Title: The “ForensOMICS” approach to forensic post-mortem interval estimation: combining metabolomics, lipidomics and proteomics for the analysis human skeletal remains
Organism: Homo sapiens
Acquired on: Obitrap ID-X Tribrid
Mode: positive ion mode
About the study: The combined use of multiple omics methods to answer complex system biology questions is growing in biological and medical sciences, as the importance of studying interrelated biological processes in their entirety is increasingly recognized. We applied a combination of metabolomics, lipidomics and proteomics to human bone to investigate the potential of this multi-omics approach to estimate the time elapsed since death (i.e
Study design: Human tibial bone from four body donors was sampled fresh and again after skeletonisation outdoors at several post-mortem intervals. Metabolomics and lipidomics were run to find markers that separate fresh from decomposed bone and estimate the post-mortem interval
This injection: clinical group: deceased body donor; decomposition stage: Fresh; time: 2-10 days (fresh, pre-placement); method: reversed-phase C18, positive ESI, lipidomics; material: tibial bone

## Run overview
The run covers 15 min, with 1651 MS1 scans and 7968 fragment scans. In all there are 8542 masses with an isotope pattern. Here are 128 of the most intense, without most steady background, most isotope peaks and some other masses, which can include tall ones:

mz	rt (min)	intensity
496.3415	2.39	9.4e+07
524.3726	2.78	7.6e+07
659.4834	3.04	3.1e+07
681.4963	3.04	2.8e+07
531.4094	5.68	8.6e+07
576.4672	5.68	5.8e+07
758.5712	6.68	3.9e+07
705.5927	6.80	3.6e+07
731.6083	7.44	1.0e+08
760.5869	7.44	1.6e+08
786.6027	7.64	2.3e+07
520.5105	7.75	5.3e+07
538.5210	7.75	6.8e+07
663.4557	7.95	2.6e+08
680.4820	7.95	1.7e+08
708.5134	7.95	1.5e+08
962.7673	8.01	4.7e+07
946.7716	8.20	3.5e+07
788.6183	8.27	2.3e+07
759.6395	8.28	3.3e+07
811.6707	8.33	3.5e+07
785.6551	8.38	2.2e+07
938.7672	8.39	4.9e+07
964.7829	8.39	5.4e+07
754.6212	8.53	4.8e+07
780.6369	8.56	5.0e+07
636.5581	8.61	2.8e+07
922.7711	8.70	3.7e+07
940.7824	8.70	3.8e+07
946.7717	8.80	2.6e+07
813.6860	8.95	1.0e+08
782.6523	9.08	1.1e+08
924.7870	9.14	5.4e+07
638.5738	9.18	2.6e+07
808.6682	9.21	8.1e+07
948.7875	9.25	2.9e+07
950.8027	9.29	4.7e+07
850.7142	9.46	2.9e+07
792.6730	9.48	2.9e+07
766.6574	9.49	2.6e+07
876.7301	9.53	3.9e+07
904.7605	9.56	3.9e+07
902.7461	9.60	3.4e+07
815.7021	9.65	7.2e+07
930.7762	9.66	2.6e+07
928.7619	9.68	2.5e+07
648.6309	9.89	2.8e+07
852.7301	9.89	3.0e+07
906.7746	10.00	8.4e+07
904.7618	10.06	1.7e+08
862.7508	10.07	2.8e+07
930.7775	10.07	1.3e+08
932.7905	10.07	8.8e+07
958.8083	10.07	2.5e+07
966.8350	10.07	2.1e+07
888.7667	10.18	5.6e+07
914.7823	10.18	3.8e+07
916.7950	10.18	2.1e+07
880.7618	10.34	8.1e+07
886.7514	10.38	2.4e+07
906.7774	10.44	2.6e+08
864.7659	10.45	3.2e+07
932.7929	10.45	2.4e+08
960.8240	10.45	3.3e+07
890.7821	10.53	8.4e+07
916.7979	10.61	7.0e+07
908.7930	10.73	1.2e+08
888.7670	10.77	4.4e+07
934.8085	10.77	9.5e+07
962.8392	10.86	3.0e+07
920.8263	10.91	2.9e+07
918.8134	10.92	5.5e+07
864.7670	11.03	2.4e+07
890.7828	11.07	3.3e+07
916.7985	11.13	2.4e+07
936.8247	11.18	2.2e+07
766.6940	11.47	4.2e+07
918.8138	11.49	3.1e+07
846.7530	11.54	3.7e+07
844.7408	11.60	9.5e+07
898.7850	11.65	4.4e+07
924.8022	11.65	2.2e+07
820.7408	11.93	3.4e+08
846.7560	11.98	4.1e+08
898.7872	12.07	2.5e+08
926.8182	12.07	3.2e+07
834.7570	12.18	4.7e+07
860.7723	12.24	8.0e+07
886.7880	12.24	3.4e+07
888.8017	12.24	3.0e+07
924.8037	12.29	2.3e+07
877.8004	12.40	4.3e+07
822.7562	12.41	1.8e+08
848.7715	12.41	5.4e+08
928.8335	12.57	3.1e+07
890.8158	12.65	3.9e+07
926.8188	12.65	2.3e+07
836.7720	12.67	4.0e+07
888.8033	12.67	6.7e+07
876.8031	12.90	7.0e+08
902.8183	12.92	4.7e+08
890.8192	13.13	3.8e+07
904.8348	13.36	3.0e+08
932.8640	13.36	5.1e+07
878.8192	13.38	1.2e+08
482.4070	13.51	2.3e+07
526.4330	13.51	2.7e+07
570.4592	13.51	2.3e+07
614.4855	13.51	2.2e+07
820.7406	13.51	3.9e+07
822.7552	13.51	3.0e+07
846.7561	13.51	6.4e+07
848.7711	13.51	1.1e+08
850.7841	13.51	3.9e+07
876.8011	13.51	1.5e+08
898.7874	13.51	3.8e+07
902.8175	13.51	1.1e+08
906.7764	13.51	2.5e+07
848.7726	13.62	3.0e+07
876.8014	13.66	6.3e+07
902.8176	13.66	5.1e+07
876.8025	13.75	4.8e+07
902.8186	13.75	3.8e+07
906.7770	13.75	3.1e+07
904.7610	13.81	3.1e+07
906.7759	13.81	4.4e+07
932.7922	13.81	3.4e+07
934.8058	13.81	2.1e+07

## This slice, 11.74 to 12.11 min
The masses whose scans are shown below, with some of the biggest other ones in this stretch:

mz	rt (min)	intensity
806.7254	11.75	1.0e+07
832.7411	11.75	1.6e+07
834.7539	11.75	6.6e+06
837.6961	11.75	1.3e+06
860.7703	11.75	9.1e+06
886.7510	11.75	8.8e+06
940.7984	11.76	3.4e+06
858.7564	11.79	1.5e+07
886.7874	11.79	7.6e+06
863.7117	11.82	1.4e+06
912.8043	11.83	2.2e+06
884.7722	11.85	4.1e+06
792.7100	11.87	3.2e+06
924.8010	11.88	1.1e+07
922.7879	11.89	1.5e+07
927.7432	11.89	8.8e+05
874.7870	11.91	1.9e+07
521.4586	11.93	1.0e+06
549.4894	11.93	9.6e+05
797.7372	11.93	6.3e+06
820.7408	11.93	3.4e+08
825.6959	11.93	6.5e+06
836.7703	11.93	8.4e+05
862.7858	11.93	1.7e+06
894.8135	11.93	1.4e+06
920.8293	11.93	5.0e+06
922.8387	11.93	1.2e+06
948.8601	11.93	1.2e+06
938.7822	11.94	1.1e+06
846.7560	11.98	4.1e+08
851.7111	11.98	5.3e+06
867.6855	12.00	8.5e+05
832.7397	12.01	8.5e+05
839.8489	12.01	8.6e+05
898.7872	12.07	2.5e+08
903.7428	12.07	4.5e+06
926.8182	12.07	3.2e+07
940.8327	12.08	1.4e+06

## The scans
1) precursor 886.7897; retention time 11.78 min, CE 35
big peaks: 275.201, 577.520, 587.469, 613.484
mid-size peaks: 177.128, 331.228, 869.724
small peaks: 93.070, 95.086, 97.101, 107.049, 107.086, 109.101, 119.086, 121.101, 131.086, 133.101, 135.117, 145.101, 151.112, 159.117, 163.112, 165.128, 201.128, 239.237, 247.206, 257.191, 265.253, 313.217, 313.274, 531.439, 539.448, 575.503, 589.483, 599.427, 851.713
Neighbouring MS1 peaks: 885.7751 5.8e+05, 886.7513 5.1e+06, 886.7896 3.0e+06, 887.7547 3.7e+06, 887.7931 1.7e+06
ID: Tentative composition C56H104NO6+. The spectrum may be mixed.

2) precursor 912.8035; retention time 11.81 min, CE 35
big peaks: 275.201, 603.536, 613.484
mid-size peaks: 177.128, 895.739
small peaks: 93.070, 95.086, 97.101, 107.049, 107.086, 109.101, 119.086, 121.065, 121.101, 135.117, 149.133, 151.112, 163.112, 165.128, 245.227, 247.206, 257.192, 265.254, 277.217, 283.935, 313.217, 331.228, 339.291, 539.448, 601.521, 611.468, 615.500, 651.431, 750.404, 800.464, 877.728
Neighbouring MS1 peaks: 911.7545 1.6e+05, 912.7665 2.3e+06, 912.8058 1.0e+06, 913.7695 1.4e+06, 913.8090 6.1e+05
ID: C58H106NO6+; most likely C58H102O6 as [M+NH4]+. No structure assigned. The spectrum may be mixed.

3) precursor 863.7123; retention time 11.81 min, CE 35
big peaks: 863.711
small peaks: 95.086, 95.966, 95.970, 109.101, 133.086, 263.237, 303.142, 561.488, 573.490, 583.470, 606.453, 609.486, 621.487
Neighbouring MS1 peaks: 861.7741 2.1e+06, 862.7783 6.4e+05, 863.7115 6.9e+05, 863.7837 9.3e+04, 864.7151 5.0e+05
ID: Tentative composition C54H96NaO6+.

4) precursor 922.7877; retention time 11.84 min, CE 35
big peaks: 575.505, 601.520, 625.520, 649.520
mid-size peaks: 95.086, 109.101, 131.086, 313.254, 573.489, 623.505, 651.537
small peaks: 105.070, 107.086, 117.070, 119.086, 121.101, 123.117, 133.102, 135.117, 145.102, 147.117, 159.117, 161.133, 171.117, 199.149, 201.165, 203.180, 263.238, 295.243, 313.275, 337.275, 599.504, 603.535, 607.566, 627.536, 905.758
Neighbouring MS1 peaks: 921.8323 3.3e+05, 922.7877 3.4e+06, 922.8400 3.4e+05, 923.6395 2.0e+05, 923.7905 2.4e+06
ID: [M+NH4]+ of TG 56:7, C59H100O6 (rule-based lipid annotation).

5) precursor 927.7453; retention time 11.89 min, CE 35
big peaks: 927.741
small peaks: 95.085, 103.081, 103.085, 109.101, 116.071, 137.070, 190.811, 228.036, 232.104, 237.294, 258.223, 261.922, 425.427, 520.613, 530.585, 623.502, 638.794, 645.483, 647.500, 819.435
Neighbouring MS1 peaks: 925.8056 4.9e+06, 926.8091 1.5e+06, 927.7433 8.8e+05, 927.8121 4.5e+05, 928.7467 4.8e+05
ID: Comes out with scan 4, and together they fit one molecule, C59H100O6, as [M+NH4]+ there and [M+Na]+ here. The ion is then C59H100NaO6+.

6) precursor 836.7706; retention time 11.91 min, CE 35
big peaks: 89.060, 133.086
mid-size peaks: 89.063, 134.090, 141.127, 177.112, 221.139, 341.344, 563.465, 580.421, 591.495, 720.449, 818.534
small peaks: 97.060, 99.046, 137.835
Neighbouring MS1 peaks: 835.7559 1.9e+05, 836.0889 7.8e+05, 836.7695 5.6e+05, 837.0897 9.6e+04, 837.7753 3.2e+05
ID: Small ions: 133.086 C6H13O3+, 89.060 C4H9O2+. Possible markers: 133.086 (polyethylene glycol unit), 89.060 (polyethylene glycol unit).

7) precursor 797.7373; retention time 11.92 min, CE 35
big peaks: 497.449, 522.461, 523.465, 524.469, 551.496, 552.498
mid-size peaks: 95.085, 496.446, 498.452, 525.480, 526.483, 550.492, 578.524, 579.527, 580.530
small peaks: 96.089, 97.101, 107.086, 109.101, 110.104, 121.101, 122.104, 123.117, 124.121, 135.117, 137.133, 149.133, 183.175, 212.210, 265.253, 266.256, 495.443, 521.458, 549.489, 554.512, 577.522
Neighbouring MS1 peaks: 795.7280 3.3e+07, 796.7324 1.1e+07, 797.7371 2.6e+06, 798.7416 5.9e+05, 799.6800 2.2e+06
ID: Tentative composition C48H97N2O6+. This ion alone may not settle the call.

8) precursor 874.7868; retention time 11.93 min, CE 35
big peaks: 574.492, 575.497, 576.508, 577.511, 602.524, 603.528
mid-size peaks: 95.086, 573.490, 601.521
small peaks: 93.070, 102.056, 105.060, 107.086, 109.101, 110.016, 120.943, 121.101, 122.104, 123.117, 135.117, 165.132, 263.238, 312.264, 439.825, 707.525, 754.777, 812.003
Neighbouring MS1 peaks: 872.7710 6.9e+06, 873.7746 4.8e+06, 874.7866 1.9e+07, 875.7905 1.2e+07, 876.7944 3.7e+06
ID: Ion formula C55H104NO6+; adduct and structure open.

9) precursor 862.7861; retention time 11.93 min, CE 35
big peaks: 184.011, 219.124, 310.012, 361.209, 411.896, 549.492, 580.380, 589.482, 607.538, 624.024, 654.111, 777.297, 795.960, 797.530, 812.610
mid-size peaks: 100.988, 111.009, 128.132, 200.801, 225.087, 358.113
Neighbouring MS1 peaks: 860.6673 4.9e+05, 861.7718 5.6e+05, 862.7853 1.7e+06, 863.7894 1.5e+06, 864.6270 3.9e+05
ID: Tentative composition C54H104NO6+. A better scan would help confirm this. Much of the strong signal is not assigned to this ion.

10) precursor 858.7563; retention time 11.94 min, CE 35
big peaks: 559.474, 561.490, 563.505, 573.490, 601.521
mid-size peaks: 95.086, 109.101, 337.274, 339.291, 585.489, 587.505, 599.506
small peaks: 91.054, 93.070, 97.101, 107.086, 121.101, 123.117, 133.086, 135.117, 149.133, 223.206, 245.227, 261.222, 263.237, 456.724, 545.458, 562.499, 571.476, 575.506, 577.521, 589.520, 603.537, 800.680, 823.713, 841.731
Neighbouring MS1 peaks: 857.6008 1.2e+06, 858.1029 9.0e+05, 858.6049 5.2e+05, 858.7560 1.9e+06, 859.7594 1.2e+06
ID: Ion formula C54H100NO6+; adduct and structure open. Class: Glycerolipids.

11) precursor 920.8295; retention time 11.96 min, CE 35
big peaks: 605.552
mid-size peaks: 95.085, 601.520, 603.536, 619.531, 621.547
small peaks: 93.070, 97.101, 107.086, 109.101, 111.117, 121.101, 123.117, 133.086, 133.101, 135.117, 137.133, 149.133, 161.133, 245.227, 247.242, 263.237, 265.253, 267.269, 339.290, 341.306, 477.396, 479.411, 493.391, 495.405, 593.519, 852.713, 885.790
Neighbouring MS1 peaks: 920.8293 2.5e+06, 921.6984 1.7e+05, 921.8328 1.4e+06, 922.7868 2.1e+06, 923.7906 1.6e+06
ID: Tentative composition C57H110NO7+.

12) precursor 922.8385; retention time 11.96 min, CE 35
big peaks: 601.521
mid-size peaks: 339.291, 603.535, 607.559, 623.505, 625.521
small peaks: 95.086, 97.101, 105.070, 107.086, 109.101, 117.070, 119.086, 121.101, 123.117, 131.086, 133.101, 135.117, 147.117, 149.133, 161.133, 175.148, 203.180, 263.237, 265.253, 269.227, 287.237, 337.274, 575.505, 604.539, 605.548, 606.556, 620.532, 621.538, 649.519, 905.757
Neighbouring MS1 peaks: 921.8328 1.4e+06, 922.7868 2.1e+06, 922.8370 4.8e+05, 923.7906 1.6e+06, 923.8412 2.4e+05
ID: Ion formula C57H110NO7+; adduct and structure open. What was isolated is the M+2 isotope of that ion. The spectrum may be mixed.

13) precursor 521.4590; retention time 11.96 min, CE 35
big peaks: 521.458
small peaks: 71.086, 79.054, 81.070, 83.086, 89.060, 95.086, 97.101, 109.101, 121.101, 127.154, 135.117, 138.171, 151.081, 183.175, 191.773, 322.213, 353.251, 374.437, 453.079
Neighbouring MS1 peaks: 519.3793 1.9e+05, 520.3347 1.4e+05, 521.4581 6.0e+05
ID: C33H61O4+; most likely C33H62O5 as [M+H-H2O]+. No structure assigned. Class: Glycerolipids. A better scan would help confirm this.

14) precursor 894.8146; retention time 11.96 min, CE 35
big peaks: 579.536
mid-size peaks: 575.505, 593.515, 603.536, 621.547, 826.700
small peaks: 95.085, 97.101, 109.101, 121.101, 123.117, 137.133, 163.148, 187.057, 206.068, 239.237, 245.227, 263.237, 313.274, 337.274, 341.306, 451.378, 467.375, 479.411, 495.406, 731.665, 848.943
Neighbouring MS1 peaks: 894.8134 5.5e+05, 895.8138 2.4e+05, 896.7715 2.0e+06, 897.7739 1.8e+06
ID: C55H108NO7+; most likely C55H104O7 as [M+NH4]+. No structure assigned. Class: Glycerolipids.

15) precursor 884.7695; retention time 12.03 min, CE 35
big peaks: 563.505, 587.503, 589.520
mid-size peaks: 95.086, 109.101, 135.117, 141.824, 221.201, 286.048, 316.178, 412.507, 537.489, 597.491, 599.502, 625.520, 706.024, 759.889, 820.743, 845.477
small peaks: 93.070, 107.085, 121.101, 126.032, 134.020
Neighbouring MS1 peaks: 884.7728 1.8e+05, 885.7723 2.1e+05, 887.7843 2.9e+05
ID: C56H102NO6+; most likely C56H98O6 as [M+NH4]+. No structure assigned. Class: Glycerolipids.

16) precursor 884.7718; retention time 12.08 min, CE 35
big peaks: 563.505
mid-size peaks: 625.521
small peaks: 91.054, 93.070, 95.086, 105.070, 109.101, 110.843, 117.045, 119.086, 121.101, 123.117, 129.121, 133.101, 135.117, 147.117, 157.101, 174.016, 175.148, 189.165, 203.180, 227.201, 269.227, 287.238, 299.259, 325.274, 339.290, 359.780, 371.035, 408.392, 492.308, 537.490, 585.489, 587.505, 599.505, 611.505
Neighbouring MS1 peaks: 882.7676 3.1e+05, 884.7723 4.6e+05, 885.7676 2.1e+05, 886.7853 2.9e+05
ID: C56H102NO6+; most likely C56H98O6 as [M+NH4]+. No structure assigned. Class: Glycerolipids.

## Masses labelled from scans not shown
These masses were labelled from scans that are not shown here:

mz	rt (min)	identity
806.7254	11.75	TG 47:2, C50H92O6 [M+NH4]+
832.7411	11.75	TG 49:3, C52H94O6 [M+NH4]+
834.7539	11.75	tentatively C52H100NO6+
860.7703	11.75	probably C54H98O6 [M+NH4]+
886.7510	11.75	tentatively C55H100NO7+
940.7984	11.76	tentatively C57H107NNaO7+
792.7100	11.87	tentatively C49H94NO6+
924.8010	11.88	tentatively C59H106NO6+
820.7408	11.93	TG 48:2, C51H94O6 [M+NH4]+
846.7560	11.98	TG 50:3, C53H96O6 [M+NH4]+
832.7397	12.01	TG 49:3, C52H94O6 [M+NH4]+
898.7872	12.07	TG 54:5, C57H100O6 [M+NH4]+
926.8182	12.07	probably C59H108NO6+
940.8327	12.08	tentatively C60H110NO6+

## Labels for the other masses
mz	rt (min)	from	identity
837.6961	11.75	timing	probably [M+Na]+ of the molecule that gives 832.7411 (TG 49:3)
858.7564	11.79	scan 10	C54H100NO6+
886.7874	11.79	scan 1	tentatively C56H104NO6+ (the spectrum may be mixed)
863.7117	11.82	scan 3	tentatively C54H96NaO6+
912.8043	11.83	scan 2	probably C58H102O6 [M+NH4]+ (the spectrum may be mixed)
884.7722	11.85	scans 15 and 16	probably C56H98O6 [M+NH4]+
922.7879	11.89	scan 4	TG 56:7, C59H100O6 [M+NH4]+
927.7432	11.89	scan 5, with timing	probably [M+Na]+ of the molecule that gives 922.7879 (TG 56:7)
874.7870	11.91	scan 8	probably C55H104NO6+
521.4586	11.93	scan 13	probably C33H62O5 [M+H-H2O]+
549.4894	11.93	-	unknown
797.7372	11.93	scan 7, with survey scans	probably an isotope peak of 794.7253, and not the ion that its scan alone suggests
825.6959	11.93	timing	probably [M+Na]+ of the molecule that gives 820.7408 (TG 48:2)
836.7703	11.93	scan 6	unknown
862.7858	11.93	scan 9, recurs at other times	tentatively C54H104NO6+ (the spectrum may be mixed) (perhaps background, or a peak's tail)
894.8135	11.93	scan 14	probably C55H104O7 [M+NH4]+
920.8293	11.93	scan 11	tentatively C57H110NO7+
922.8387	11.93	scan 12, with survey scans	probably an isotope peak of 920.8293
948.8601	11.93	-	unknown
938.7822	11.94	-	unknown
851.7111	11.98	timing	probably [M+Na]+ of the molecule that gives 846.7560 (TG 50:3)
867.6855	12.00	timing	probably [M+K]+ of the molecule that gives 846.7560 (TG 50:3)
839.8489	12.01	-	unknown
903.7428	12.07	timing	probably [M+Na]+ of the molecule that gives 898.7872 (TG 54:5)

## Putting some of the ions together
- At 11.75 min, 2 masses probably come from one molecule, TG 49:3 (C52H94O6): 832.7411 [M+NH4]+ and 837.6961 [M+Na]+.
- At 11.89 min, 2 masses probably come from one molecule, TG 56:7 (C59H100O6): 922.7879 [M+NH4]+ and 927.7432 [M+Na]+.
- At 11.93 min, 2 masses probably come from one molecule, TG 48:2 (C51H94O6): 820.7408 [M+NH4]+ and 825.6959 [M+Na]+.
- At 11.98 min, 3 masses probably come from one molecule, TG 50:3 (C53H96O6): 846.7560 [M+NH4]+, 851.7111 [M+Na]+ and 867.6855 [M+K]+.
- At 12.07 min, 2 masses probably come from one molecule, TG 54:5 (C57H100O6): 898.7872 [M+NH4]+ and 903.7428 [M+Na]+.